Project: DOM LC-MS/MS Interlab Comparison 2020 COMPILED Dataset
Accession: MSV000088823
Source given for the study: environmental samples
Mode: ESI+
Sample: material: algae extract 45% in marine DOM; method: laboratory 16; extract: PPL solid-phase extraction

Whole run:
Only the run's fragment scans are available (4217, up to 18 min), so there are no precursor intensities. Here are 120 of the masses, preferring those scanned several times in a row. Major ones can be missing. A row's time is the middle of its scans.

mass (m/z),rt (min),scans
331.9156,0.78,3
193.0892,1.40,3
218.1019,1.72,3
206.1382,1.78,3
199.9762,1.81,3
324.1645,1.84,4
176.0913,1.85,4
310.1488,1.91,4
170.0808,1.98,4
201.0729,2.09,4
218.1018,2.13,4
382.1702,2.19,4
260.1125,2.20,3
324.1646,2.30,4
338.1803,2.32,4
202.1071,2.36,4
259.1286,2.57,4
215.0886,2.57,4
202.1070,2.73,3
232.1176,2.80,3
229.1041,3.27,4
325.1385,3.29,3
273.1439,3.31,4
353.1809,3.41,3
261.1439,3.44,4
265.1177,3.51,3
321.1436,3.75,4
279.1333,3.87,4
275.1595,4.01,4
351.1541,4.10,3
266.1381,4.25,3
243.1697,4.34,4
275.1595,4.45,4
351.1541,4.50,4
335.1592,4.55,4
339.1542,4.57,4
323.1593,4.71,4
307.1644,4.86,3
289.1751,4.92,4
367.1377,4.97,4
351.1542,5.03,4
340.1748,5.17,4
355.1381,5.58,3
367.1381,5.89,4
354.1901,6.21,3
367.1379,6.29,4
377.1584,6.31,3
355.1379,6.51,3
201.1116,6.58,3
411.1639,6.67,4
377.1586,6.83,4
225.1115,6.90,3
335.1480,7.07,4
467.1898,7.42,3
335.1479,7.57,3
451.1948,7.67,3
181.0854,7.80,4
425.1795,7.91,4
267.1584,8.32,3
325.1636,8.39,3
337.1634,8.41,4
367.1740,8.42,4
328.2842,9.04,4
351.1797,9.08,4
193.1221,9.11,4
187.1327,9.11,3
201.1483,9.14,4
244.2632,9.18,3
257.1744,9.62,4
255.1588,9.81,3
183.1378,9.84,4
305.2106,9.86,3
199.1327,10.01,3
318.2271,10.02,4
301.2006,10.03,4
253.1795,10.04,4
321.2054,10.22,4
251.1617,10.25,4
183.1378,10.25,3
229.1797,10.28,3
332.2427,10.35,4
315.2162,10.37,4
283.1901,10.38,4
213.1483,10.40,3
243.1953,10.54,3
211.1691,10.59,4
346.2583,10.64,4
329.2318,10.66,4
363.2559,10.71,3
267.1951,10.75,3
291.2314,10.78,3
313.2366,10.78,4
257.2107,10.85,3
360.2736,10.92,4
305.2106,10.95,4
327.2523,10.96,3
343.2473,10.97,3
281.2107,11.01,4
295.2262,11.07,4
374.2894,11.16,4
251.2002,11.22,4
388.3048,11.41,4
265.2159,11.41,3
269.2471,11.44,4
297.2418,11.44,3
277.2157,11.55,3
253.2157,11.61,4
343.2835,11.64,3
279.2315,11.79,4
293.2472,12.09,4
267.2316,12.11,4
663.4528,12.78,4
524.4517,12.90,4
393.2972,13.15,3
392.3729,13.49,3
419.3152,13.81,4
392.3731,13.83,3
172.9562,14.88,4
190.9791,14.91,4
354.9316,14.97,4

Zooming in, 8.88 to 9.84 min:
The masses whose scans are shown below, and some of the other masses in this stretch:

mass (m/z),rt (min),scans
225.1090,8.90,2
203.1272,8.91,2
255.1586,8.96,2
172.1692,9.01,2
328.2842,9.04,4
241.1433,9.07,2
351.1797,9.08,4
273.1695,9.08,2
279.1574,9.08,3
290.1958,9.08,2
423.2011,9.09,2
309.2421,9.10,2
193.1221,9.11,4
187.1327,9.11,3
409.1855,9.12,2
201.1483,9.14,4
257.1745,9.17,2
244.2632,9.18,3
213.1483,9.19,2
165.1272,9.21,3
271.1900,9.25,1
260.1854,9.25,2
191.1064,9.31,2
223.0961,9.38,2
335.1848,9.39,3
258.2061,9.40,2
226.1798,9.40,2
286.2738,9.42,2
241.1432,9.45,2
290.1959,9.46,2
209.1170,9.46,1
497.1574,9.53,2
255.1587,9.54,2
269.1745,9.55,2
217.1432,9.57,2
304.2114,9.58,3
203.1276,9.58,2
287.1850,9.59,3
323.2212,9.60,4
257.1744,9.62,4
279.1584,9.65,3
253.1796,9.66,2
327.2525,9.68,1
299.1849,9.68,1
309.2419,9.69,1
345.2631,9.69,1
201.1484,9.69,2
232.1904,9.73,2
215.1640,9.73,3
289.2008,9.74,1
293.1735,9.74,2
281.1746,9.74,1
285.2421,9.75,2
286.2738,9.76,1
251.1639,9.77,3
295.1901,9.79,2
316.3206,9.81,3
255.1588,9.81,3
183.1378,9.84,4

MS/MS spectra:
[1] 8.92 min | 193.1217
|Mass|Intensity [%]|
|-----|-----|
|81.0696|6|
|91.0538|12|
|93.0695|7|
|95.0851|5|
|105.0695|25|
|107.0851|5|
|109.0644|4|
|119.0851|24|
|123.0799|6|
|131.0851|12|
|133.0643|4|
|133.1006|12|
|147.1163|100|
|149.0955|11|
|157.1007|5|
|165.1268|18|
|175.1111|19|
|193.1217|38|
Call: Composition C12H17O2+; not identified further.
Peaks:
- 193.1217: C12H17O2+ precursor
- 175.1111: C12H15O+ (loss of H2O)
- 165.1268: C11H17O+ (loss of CO)
- 157.1007: C12H13+ (loss of 2 H2O)
- 149.0955: C10H13O+ (loss of C2H4O)
- 147.1163: C11H15+ (loss of CH2O2)
- 133.1006: C10H13+ (loss of C2H4O2)
- 133.0643: C9H9O+ (loss of C3H8O)
- 131.0851: C10H11+ (loss of C2H6O2)
- 123.0799: C8H11O+ (loss of C4H6O)
- 119.0851: C9H11+ (loss of C3H6O2)
- 109.0644: C7H9O+ (loss of C5H8O)
- 107.0851: C8H11+ (loss of C4H6O2)
- 105.0695: C8H9+ (loss of C4H8O2)
- 95.0851: C7H11+ (loss of C5H6O2)
- 93.0695: C7H9+ (loss of C5H8O2)
- 91.0538: C7H7+ (loss of C5H10O2)
- 81.0696: C6H9+ (loss of C6H8O2)

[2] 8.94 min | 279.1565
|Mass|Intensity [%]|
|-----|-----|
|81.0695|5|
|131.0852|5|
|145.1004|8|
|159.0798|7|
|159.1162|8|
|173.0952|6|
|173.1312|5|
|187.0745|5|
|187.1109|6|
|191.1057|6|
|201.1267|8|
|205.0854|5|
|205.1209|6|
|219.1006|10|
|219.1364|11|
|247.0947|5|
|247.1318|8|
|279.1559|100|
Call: Best ion formula, uncertain: C14H24NaO4+. This ion alone may not settle the call.
Peaks:
- 279.1559: C14H24NaO4+ precursor
- 219.1364: C14H19O2+
- 205.1209: C13H17O2+
- 201.1267: C14H17O+
- 191.1057: C12H15O2+
- 187.1109: C13H15O+
- 173.1312: C13H17+
- 173.0952: C12H13O+
- 159.1162: C12H15+
- 159.0798: C11H11O+
- 145.1004: C11H13+
- 131.0852: C10H11+
- 81.0695: C6H9+ (loss of C8H15NaO4)

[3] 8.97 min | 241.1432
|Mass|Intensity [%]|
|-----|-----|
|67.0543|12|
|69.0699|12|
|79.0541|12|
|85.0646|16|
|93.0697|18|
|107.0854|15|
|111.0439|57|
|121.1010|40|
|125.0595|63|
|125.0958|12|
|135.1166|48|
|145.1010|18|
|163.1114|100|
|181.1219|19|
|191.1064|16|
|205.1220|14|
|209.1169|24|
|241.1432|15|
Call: Composition C13H21O4+; not identified further.
Peaks:
- 241.1432: C13H21O4+ precursor
- 209.1169: C12H17O3+ (loss of CH4O)
- 205.1220: C13H17O2+ (loss of 2 H2O)
- 191.1064: C12H15O2+
- 181.1219: C11H17O2+ (loss of C2H4O2)
- 163.1114: C11H15O+ (loss of C2H6O3)
- 145.1010: C11H13+
- 135.1166: C10H15+ (loss of C3H6O4)
- 125.0958: C8H13O+ (loss of C5H8O3)
- 125.0595: C7H9O2+ (loss of C6H12O2)
- 121.1010: C9H13+ (loss of C4H8O4)
- 111.0439: C6H7O2+ (loss of C7H14O2)
- 107.0854: C8H11+ (loss of C5H10O4)
- 93.0697: C7H9+ (loss of C6H12O4)
- 85.0646: C5H9O+ (loss of C8H12O3)
- 79.0541: C6H7+ (loss of C7H14O4)
- 69.0699: C5H9+ (loss of C8H12O4)
- 67.0543: C5H7+ (loss of C8H14O4)

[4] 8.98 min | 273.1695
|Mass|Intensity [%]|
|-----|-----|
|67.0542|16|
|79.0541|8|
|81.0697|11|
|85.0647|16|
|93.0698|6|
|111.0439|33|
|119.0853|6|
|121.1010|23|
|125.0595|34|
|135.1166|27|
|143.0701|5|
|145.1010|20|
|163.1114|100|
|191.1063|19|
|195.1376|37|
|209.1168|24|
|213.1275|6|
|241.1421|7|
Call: Likely formula C14H24O5 ([M+H]+, ion C14H25O5+).
Peaks:
- 241.1421: C13H21O4+ (loss of CH4O)
- 209.1168: C12H17O3+
- 195.1376: C12H19O2+ (loss of C2H6O3)
- 191.1063: C12H15O2+
- 163.1114: C11H15O+
- 145.1010: C11H13+
- 143.0701: C7H11O3+ (loss of C7H14O2)
- 135.1166: C10H15+ (loss of C4H10O5)
- 125.0595: C7H9O2+ (loss of C7H16O3)
- 121.1010: C9H13+ (loss of C5H12O5)
- 119.0853: C9H11+
- 111.0439: C6H7O2+ (loss of C8H18O3)
- 93.0698: C7H9+ (loss of C7H16O5)
- 85.0647: C5H9O+ (loss of C9H16O4)
- 81.0697: C6H9+ (loss of C8H16O5)
- 79.0541: C6H7+ (loss of C8H18O5)
- 67.0542: C5H7+

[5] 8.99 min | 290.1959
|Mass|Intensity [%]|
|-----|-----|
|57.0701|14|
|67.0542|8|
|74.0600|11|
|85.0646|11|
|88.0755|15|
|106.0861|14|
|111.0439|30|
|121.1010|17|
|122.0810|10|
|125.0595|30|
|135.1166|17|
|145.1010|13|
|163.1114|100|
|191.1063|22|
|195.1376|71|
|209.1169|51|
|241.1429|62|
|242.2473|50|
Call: Appears at about the same time as scan 4, and together they fit one molecule, C14H24O5, as [M+H]+ there and [M+NH4]+ here. The ion is then C14H28NO5+.
Structure candidates for C14H24O5 [M+NH4]+, most likely first:
- dimethyl 6-oxododecanedioate, COC(=O)CCCCCC(=O)CCCCC(=O)OC: 10%
- something else: 90%
Peaks:
- 241.1429: C13H21O4+
- 209.1169: C12H17O3+
- 195.1376: C12H19O2+
- 191.1063: C12H15O2+
- 163.1114: C11H15O+
- 145.1010: C11H13+
- 135.1166: C10H15+
- 125.0595: C7H9O2+
- 121.1010: C9H13+
- 111.0439: C6H7O2+
- 85.0646: C5H9O+
- 67.0542: C5H7+
- 57.0701: C4H9+

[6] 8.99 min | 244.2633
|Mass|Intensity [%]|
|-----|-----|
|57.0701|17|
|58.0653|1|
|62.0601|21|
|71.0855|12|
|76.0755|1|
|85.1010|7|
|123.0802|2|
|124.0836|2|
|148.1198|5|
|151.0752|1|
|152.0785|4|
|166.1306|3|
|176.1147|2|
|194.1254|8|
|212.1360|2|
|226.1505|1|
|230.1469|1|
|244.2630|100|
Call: Likely formula C15H33NO ([M+H]+, ion C15H34NO+).
Structure candidates for C15H33NO [M+H]+, most likely first:
- 2-(tridecan-2-ylamino)ethanol, CCCCCCCCCCCC(C)NCCO: 15%
- something else: 85%
Peaks:
- 244.2630: C15H34NO+ precursor
- 85.1010: C6H13+ (loss of C9H21NO)
- 76.0755: C3H10NO+ (loss of C12H24)
- 71.0855: C5H11+ (loss of C10H23NO)
- 62.0601: C2H8NO+ (loss of C13H26)
- 58.0653: C3H8N+ (loss of C12H26O)
- 57.0701: C4H9+ (loss of C11H25NO)

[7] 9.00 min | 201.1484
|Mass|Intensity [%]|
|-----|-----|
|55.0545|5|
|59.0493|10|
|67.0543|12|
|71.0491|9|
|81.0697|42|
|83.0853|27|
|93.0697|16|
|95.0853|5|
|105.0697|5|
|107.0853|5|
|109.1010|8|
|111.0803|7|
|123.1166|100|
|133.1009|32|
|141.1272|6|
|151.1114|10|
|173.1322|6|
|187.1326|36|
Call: Composition C11H21O3+; not identified further. Class: Fatty Acyls.
Peaks:
- 187.1326: C10H19O3+ (loss of CH2)
- 151.1114: C10H15O+
- 141.1272: C9H17O+ (loss of C2H4O2)
- 133.1009: C10H13+
- 123.1166: C9H15+ (loss of C2H6O3)
- 111.0803: C7H11O+ (loss of C4H10O2)
- 109.1010: C8H13+ (loss of C3H8O3)
- 107.0853: C8H11+
- 105.0697: C8H9+
- 95.0853: C7H11+ (loss of C4H10O3)
- 93.0697: C7H9+
- 83.0853: C6H11+ (loss of C5H10O3)
- 81.0697: C6H9+ (loss of C5H12O3)
- 71.0491: C4H7O+ (loss of C7H14O2)
- 67.0543: C5H7+ (loss of C6H14O3)
- 59.0493: C3H7O+ (loss of C8H14O2)
- 55.0545: C4H7+ (loss of C7H14O3)

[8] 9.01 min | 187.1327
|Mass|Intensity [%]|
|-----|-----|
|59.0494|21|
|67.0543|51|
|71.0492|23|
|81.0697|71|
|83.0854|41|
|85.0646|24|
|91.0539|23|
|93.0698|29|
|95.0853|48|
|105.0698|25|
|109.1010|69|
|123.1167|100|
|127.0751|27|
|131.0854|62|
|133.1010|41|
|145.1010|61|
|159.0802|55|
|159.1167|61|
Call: Composition C10H19O3+; not identified further. May be an in-source fragment.
Peaks:
- 133.1010: C10H13+ (loss of 3 H2O)
- 127.0751: C7H11O2+ (loss of C3H8O)
- 123.1167: C9H15+ (loss of CH2O2 + H2O)
- 109.1010: C8H13+ (loss of C2H6O3)
- 105.0698: C8H9+
- 95.0853: C7H11+ (loss of C3H8O3)
- 93.0698: C7H9+
- 91.0539: C7H7+
- 85.0646: C5H9O+ (loss of C5H10O2)
- 83.0854: C6H11+ (loss of C4H8O3)
- 81.0697: C6H9+ (loss of C4H10O3)
- 71.0492: C4H7O+ (loss of C6H12O2)
- 67.0543: C5H7+ (loss of C5H12O3)
- 59.0494: C3H7O+ (loss of C7H12O2)

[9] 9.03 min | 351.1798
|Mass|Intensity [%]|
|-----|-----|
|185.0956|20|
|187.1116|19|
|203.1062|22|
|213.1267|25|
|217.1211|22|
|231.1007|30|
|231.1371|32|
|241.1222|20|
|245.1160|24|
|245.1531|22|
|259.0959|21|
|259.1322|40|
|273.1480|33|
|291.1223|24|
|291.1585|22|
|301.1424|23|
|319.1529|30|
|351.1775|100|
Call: Likely formula C19H26O6 ([M+H]+, ion C19H27O6+).
Peaks:
- 351.1775: C19H27O6+ precursor
- 319.1529: C18H23O5+ (loss of CH4O)
- 301.1424: C18H21O4+
- 291.1585: C17H23O4+ (loss of C2H4O2)
- 291.1223: C16H19O5+ (loss of C3H8O)
- 273.1480: C17H21O3+ (loss of C2H6O3)
- 259.1322: C16H19O3+ (loss of C3H8O3)
- 245.1531: C16H21O2+ (loss of C3H6O4)
- 245.1160: C15H17O3+ (loss of C4H10O3)
- 241.1222: C16H17O2+
- 231.1371: C15H19O2+ (loss of C4H8O4)
- 231.1007: C14H15O3+ (loss of C5H12O3)
- 217.1211: C14H17O2+ (loss of C5H10O4)
- 213.1267: C15H17O+ (loss of C4H10O5)
- 203.1062: C13H15O2+ (loss of C6H12O4)
- 187.1116: C13H15O+ (loss of C6H12O5)
- 185.0956: C13H13O+ (loss of C6H14O5)

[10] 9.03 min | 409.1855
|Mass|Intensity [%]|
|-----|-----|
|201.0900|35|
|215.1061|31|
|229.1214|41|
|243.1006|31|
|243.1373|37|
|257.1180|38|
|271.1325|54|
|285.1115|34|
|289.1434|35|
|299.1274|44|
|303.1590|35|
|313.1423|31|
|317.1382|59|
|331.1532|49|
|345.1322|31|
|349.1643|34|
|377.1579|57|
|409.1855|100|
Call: Likely formula C21H28O8 ([M+H]+, ion C21H29O8+).
Peaks:
- 409.1855: C21H29O8+ precursor
- 377.1579: C20H25O7+ (loss of CH4O)
- 349.1643: C19H25O6+ (loss of C2H4O2)
- 345.1322: C19H21O6+
- 331.1532: C19H23O5+ (loss of C2H6O3)
- 317.1382: C18H21O5+ (loss of C3H8O3)
- 313.1423: C19H21O4+
- 303.1590: C18H23O4+ (loss of C3H6O4)
- 299.1274: C18H19O4+
- 289.1434: C17H21O4+ (loss of C4H8O4)
- 271.1325: C17H19O3+ (loss of C4H10O5)
- 243.1373: C16H19O2+ (loss of C5H10O6)
- 243.1006: C15H15O3+ (loss of C6H14O5)
- 229.1214: C15H17O2+ (loss of C6H12O6)
- 215.1061: C14H15O2+ (loss of C7H14O6)
- 201.0900: C13H13O2+

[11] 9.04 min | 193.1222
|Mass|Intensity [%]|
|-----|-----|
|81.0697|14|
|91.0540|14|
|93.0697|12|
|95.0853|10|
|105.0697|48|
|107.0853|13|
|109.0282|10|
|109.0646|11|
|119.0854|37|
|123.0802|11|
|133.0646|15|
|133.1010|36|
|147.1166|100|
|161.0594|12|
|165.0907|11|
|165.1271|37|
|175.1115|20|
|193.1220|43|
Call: Composition C12H17O2+; not identified further.
Peaks:
- 193.1220: C12H17O2+ precursor
- 175.1115: C12H15O+ (loss of H2O)
- 165.1271: C11H17O+ (loss of CO)
- 165.0907: C10H13O2+ (loss of C2H4)
- 147.1166: C11H15+ (loss of CH2O2)
- 133.1010: C10H13+ (loss of C2H4O2)
- 133.0646: C9H9O+ (loss of C3H8O)
- 123.0802: C8H11O+ (loss of C4H6O)
- 119.0854: C9H11+ (loss of C3H6O2)
- 109.0646: C7H9O+ (loss of C5H8O)
- 109.0282: C6H5O2+ (loss of C6H12)
- 107.0853: C8H11+ (loss of C4H6O2)
- 105.0697: C8H9+ (loss of C4H8O2)
- 95.0853: C7H11+ (loss of C5H6O2)
- 93.0697: C7H9+ (loss of C5H8O2)
- 91.0540: C7H7+ (loss of C5H10O2)
- 81.0697: C6H9+ (loss of C6H8O2)

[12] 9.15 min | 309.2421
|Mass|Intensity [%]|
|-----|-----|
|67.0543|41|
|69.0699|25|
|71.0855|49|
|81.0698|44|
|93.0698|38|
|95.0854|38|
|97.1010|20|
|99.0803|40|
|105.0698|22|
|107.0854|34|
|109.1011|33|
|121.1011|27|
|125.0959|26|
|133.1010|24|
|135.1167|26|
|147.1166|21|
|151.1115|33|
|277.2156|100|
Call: Composition C19H33O3+; not identified further. Class: Fatty Acyls.
Peaks:
- 277.2156: C18H29O2+ (loss of CH4O)
- 151.1115: C10H15O+ (loss of C9H18O2)
- 147.1166: C11H15+ (loss of C8H18O3)
- 135.1167: C10H15+ (loss of C9H18O3)
- 133.1010: C10H13+ (loss of C9H20O3)
- 125.0959: C8H13O+ (loss of C11H20O2)
- 121.1011: C9H13+ (loss of C10H20O3)
- 109.1011: C8H13+
- 107.0854: C8H11+
- 105.0698: C8H9+
- 99.0803: C6H11O+
- 97.1010: C7H13+
- 95.0854: C7H11+
- 93.0698: C7H9+
- 81.0698: C6H9+
- 71.0855: C5H11+
- 69.0699: C5H9+
- 67.0543: C5H7+

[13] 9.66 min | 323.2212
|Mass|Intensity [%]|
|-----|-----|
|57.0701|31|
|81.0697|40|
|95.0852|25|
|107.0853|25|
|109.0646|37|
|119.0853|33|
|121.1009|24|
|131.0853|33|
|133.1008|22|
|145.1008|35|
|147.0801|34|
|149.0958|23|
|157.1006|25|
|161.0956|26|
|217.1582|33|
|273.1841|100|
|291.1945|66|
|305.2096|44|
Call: Composition C19H31O4+; not identified further.
Peaks:
- 305.2096: C19H29O3+ (loss of H2O)
- 291.1945: C18H27O3+ (loss of CH4O)
- 273.1841: C18H25O2+
- 217.1582: C15H21O+ (loss of C4H10O3)
- 161.0956: C11H13O+ (loss of C8H18O3)
- 157.1006: C12H13+
- 149.0958: C10H13O+ (loss of C9H18O3)
- 147.0801: C10H11O+ (loss of C9H20O3)
- 145.1008: C11H13+ (loss of C8H18O4)
- 133.1008: C10H13+ (loss of C9H18O4)
- 131.0853: C10H11+ (loss of C9H20O4)
- 121.1009: C9H13+
- 119.0853: C9H11+
- 109.0646: C7H9O+
- 107.0853: C8H11+
- 95.0852: C7H11+
- 81.0697: C6H9+
- 57.0701: C4H9+

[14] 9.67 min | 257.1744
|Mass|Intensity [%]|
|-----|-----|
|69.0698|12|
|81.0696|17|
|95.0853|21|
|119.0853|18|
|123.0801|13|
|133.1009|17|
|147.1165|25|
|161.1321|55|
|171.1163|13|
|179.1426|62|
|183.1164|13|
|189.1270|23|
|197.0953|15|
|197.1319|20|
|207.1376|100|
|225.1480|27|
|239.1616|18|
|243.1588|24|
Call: Composition C14H25O4+; not identified further.
Peaks:
- 243.1588: C13H23O4+ (loss of CH2)
- 225.1480: C13H21O3+ (loss of CH4O)
- 207.1376: C13H19O2+
- 189.1270: C13H17O+
- 179.1426: C12H19O+ (loss of C2H6O3)
- 171.1163: C13H15+
- 161.1321: C12H17+
- 147.1165: C11H15+
- 133.1009: C10H13+
- 123.0801: C8H11O+ (loss of C6H14O3)
- 119.0853: C9H11+
- 95.0853: C7H11+ (loss of C7H14O4)
- 81.0696: C6H9+ (loss of C8H16O4)
- 69.0698: C5H9+ (loss of C9H16O4)

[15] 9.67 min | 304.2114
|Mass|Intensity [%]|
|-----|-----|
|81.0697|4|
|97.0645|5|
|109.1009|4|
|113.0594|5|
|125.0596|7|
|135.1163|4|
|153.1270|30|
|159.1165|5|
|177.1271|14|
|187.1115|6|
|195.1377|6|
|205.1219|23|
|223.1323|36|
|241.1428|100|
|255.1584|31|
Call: Composition C15H30NO5+; not identified further.
Peaks:
- 255.1584: C14H23O4+
- 241.1428: C13H21O4+
- 223.1323: C13H19O3+
- 205.1219: C13H17O2+
- 195.1377: C12H19O2+
- 187.1115: C13H15O+
- 177.1271: C12H17O+
- 159.1165: C12H15+
- 153.1270: C10H17O+ (loss of C5H13NO4)
- 135.1163: C10H15+
- 125.0596: C7H9O2+
- 113.0594: C6H9O2+ (loss of C9H21NO3)
- 109.1009: C8H13+ (loss of C7H17NO5)
- 97.0645: C6H9O+
- 81.0697: C6H9+

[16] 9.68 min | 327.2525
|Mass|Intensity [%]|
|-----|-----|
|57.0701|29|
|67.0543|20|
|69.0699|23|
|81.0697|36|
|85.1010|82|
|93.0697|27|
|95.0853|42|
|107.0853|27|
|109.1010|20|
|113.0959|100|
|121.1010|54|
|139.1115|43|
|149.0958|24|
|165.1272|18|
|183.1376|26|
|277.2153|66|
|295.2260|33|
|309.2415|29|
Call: Likely formula C19H34O4 ([M+H]+, ion C19H35O4+). Class: Fatty Acyls.
Peaks:
- 309.2415: C19H33O3+ (loss of H2O)
- 295.2260: C18H31O3+ (loss of CH4O)
- 277.2153: C18H29O2+
- 183.1376: C11H19O2+ (loss of C8H16O2)
- 165.1272: C11H17O+ (loss of C8H18O3)
- 149.0958: C10H13O+
- 139.1115: C9H15O+ (loss of C10H20O3)
- 121.1010: C9H13+
- 113.0959: C7H13O+
- 109.1010: C8H13+
- 107.0853: C8H11+
- 95.0853: C7H11+
- 93.0697: C7H9+
- 85.1010: C6H13+
- 81.0697: C6H9+
- 69.0699: C5H9+
- 67.0543: C5H7+
- 57.0701: C4H9+

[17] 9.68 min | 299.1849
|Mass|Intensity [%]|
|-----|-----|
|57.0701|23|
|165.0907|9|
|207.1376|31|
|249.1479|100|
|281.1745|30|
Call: Composition C16H27O5+; not identified further.
Peaks:
- 281.1745: C16H25O4+ (loss of H2O)
- 249.1479: C15H21O3+
- 207.1376: C13H19O2+ (loss of C3H8O3)
- 165.0907: C10H13O2+ (loss of C6H14O3)
- 57.0701: C4H9+

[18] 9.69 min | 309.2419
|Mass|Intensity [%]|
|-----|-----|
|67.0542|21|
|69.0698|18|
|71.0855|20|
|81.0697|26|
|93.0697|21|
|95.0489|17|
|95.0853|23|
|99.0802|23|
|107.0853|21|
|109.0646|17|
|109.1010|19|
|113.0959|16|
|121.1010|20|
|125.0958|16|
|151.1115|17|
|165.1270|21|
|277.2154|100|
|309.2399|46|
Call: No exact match. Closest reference: FA 18:3;O ([M+H]+ 295.2268), shifted by +14.0157 (+CH2). Likely C19H32O3, observed as [M+H]+. The scaffold is a hypothesis.
Peaks:
- 309.2399: C19H33O3+ precursor
- 277.2154: C18H29O2+ (loss of CH4O)
- 165.1270: C11H17O+ (loss of C8H16O2)
- 151.1115: C10H15O+ (loss of C9H18O2)
- 125.0958: C8H13O+ (loss of C11H20O2)
- 121.1010: C9H13+ (loss of C10H20O3)
- 113.0959: C7H13O+ (loss of C12H20O2)
- 109.1010: C8H13+
- 109.0646: C7H9O+
- 107.0853: C8H11+
- 99.0802: C6H11O+
- 95.0853: C7H11+
- 95.0489: C6H7O+
- 93.0697: C7H9+
- 81.0697: C6H9+
- 71.0855: C5H11+
- 69.0698: C5H9+
- 67.0542: C5H7+

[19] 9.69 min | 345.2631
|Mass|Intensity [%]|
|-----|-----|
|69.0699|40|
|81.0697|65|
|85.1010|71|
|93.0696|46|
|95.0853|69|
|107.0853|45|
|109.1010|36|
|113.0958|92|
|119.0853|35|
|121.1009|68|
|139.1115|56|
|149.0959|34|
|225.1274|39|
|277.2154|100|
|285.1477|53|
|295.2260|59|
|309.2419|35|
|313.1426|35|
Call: A weak lead: FA 18:1;O3 methyl ester, C19H36O5, [M+H]+.
Peaks:
- 309.2419: C19H33O3+ (loss of 2 H2O)
- 295.2260: C18H31O3+
- 277.2154: C18H29O2+
- 149.0959: C10H13O+
- 139.1115: C9H15O+
- 121.1009: C9H13+
- 119.0853: C9H11+
- 113.0958: C7H13O+
- 109.1010: C8H13+
- 107.0853: C8H11+
- 95.0853: C7H11+
- 93.0696: C7H9+
- 85.1010: C6H13+
- 81.0697: C6H9+
- 69.0699: C5H9+

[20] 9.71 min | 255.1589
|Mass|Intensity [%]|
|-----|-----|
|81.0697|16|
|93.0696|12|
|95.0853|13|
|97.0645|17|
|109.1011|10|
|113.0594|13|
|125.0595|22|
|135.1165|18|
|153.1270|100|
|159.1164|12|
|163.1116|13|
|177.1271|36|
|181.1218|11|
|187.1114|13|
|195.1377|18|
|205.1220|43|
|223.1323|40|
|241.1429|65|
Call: Composition C14H23O4+; not identified further.
Peaks:
- 241.1429: C13H21O4+ (loss of CH2)
- 223.1323: C13H19O3+ (loss of CH4O)
- 205.1220: C13H17O2+
- 195.1377: C12H19O2+ (loss of C2H4O2)
- 187.1114: C13H15O+
- 181.1218: C11H17O2+ (loss of C3H6O2)
- 177.1271: C12H17O+ (loss of C2H6O3)
- 163.1116: C11H15O+ (loss of C3H8O3)
- 159.1164: C12H15+
- 153.1270: C10H17O+ (loss of C4H6O3)
- 135.1165: C10H15+ (loss of C4H8O4)
- 125.0595: C7H9O2+ (loss of C7H14O2)
- 113.0594: C6H9O2+ (loss of C8H14O2)
- 109.1011: C8H13+ (loss of C6H10O4)
- 97.0645: C6H9O+ (loss of C8H14O3)
- 95.0853: C7H11+ (loss of C7H12O4)
- 93.0696: C7H9+ (loss of C7H14O4)
- 81.0697: C6H9+ (loss of C8H14O4)

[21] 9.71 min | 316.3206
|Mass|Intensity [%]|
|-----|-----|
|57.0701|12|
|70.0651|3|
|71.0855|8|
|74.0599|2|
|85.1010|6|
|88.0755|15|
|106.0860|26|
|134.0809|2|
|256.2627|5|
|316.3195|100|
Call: Composition C19H42NO2+; not identified further.
Peaks:
- 316.3195: C19H42NO2+ precursor
- 256.2627: C16H34NO+ (loss of C3H8O)
- 85.1010: C6H13+
- 71.0855: C5H11+
- 57.0701: C4H9+

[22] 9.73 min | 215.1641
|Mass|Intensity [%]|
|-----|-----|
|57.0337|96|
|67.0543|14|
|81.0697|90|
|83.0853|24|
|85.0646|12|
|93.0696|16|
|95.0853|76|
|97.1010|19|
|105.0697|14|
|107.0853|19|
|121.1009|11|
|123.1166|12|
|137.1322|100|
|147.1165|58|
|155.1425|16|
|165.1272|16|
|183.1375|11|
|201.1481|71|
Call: Composition C12H23O3+; not identified further.
Peaks:
- 201.1481: C11H21O3+ (loss of CH2)
- 183.1375: C11H19O2+ (loss of CH4O)
- 165.1272: C11H17O+
- 155.1425: C10H19O+ (loss of C2H4O2)
- 147.1165: C11H15+
- 137.1322: C10H17+ (loss of C2H6O3)
- 123.1166: C9H15+ (loss of C3H8O3)
- 121.1009: C9H13+
- 107.0853: C8H11+
- 105.0697: C8H9+
- 97.1010: C7H13+ (loss of C5H10O3)
- 95.0853: C7H11+ (loss of C5H12O3)
- 93.0696: C7H9+
- 85.0646: C5H9O+ (loss of C7H14O2)
- 83.0853: C6H11+ (loss of C6H12O3)
- 81.0697: C6H9+ (loss of C6H14O3)
- 67.0543: C5H7+ (loss of C7H16O3)
- 57.0337: C3H5O+ (loss of C9H18O2)

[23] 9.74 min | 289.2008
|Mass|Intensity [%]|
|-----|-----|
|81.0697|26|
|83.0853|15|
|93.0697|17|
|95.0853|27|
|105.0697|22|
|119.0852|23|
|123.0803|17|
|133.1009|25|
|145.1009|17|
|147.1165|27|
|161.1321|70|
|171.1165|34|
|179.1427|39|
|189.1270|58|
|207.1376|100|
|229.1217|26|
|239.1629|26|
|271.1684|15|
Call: Likely formula C15H28O5 ([M+H]+, ion C15H29O5+).
Peaks:
- 239.1629: C14H23O3+
- 207.1376: C13H19O2+
- 189.1270: C13H17O+
- 179.1427: C12H19O+
- 171.1165: C13H15+
- 161.1321: C12H17+
- 147.1165: C11H15+
- 145.1009: C11H13+
- 133.1009: C10H13+
- 123.0803: C8H11O+
- 119.0852: C9H11+
- 105.0697: C8H9+
- 95.0853: C7H11+ (loss of C8H18O5)
- 93.0697: C7H9+
- 83.0853: C6H11+
- 81.0697: C6H9+

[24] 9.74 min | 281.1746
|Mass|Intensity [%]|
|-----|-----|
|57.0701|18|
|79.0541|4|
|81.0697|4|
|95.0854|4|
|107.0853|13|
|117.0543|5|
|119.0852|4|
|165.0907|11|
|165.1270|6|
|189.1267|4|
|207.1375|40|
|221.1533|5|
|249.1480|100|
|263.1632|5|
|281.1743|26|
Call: Composition C16H25O4+; not identified further.
Peaks:
- 281.1743: C16H25O4+ precursor
- 263.1632: C16H23O3+ (loss of H2O)
- 249.1480: C15H21O3+ (loss of CH4O)
- 221.1533: C14H21O2+ (loss of C2H4O2)
- 207.1375: C13H19O2+ (loss of C3H6O2)
- 189.1267: C13H17O+ (loss of C3H8O3)
- 165.1270: C11H17O+ (loss of C5H8O3)
- 165.0907: C10H13O2+ (loss of C6H12O2)
- 119.0852: C9H11+ (loss of C7H14O4)
- 117.0543: C5H9O3+ (loss of C11H16O)
- 107.0853: C8H11+ (loss of C8H14O4)
- 95.0854: C7H11+ (loss of C9H14O4)
- 81.0697: C6H9+
- 79.0541: C6H7+
- 57.0701: C4H9+

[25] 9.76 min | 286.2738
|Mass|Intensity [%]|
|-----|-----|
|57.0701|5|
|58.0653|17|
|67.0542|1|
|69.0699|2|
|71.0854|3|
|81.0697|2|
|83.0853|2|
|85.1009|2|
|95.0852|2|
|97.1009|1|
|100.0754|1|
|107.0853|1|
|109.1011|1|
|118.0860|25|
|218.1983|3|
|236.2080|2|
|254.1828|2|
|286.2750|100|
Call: Composition C17H36NO2+; not identified further.
Structure candidates for C17H36NO2 [M]+, most likely first:
- 2-carboxyethyl-dodecyl-dimethylazanium, CCCCCCCCCCCC[N+](C)(C)CCC(=O)O: 10%
- something else: 90%
Peaks:
- 286.2750: C17H36NO2+ precursor
- 118.0860: C5H12NO2+ (loss of C12H24)
- 109.1011: C8H13+
- 107.0853: C8H11+
- 100.0754: C5H10NO+ (loss of C12H26O)
- 97.1009: C7H13+ (loss of C10H23NO2)
- 95.0852: C7H11+
- 85.1009: C6H13+
- 83.0853: C6H11+
- 81.0697: C6H9+
- 71.0854: C5H11+
- 69.0699: C5H9+
- 67.0542: C5H7+
- 58.0653: C3H8N+
- 57.0701: C4H9+

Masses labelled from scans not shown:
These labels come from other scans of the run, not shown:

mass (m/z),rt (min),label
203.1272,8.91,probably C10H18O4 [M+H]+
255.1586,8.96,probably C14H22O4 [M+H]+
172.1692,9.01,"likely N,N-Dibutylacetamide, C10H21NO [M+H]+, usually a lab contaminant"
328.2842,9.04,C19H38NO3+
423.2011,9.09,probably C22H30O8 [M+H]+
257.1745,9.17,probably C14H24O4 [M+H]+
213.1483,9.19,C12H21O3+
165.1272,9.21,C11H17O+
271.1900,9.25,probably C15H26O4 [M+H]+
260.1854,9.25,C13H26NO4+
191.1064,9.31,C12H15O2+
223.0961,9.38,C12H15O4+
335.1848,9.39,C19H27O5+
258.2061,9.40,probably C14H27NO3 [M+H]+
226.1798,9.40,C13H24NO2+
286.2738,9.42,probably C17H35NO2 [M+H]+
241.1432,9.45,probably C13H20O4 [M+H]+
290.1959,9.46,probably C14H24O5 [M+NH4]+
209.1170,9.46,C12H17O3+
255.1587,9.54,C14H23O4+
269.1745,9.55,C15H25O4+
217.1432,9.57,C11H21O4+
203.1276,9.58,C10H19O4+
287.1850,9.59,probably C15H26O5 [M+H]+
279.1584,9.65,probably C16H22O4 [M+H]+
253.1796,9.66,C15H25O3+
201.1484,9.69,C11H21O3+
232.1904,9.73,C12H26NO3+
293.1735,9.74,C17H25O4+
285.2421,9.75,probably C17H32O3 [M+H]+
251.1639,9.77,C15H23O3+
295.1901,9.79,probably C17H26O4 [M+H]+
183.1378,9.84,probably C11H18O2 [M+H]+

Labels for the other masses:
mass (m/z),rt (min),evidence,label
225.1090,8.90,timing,probably [M+Na]+ of the molecule that gives 203.1272 (C10H18O4)
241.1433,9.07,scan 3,C13H21O4+
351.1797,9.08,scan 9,probably C19H26O6 [M+H]+
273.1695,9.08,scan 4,probably C14H24O5 [M+H]+
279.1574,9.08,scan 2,tentatively C14H24NaO4+
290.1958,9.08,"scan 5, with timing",probably [M+NH4]+ of the molecule that gives 273.1695 (C14H24O5)
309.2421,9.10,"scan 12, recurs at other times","C19H33O3+ (perhaps background, or a peak's tail)"
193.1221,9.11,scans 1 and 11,C12H17O2+
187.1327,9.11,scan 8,C10H19O3+
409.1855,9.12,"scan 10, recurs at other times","probably C21H28O8 [M+H]+ (perhaps background, or a peak's tail)"
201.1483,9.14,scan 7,C11H21O3+
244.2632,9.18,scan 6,probably C15H33NO [M+H]+
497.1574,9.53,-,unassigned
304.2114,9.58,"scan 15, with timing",probably [M+NH4]+ of the molecule that gives 287.1850 (C15H26O5)
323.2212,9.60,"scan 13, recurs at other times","C19H31O4+ (perhaps background, or a peak's tail)"
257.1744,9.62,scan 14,C14H25O4+
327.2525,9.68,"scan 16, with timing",probably [M+H-H2O]+ of the molecule that gives 345.2631 (tentatively FA 18:1;O3 methyl ester)
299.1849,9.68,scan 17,C16H27O5+
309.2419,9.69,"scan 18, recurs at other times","probably C19H32O3 [M+H]+ (perhaps background, or a peak's tail)"
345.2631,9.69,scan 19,"tentatively FA 18:1;O3 methyl ester, C19H36O5 [M+H]+"
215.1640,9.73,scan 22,C12H23O3+
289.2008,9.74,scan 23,probably C15H28O5 [M+H]+
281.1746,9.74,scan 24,C16H25O4+
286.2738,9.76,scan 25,C17H36NO2+
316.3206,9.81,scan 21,C19H42NO2+
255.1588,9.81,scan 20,C14H23O4+

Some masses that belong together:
- At 8.91 min, 2 masses probably come from one molecule, C10H18O4: 203.1272 [M+H]+ and 225.1090 [M+Na]+.
- At 9.08 min, 2 masses probably come from one molecule, C14H24O5: 273.1695 [M+H]+ and 290.1958 [M+NH4]+.
- At 9.59 min, 2 masses probably come from one molecule, C15H26O5: 287.1850 [M+H]+ and 304.2114 [M+NH4]+.
- At 9.69 min, 2 masses probably come from one molecule, tentatively FA 18:1;O3 methyl ester (C19H36O5): 345.2631 [M+H]+ and 327.2525 [M+H-H2O]+.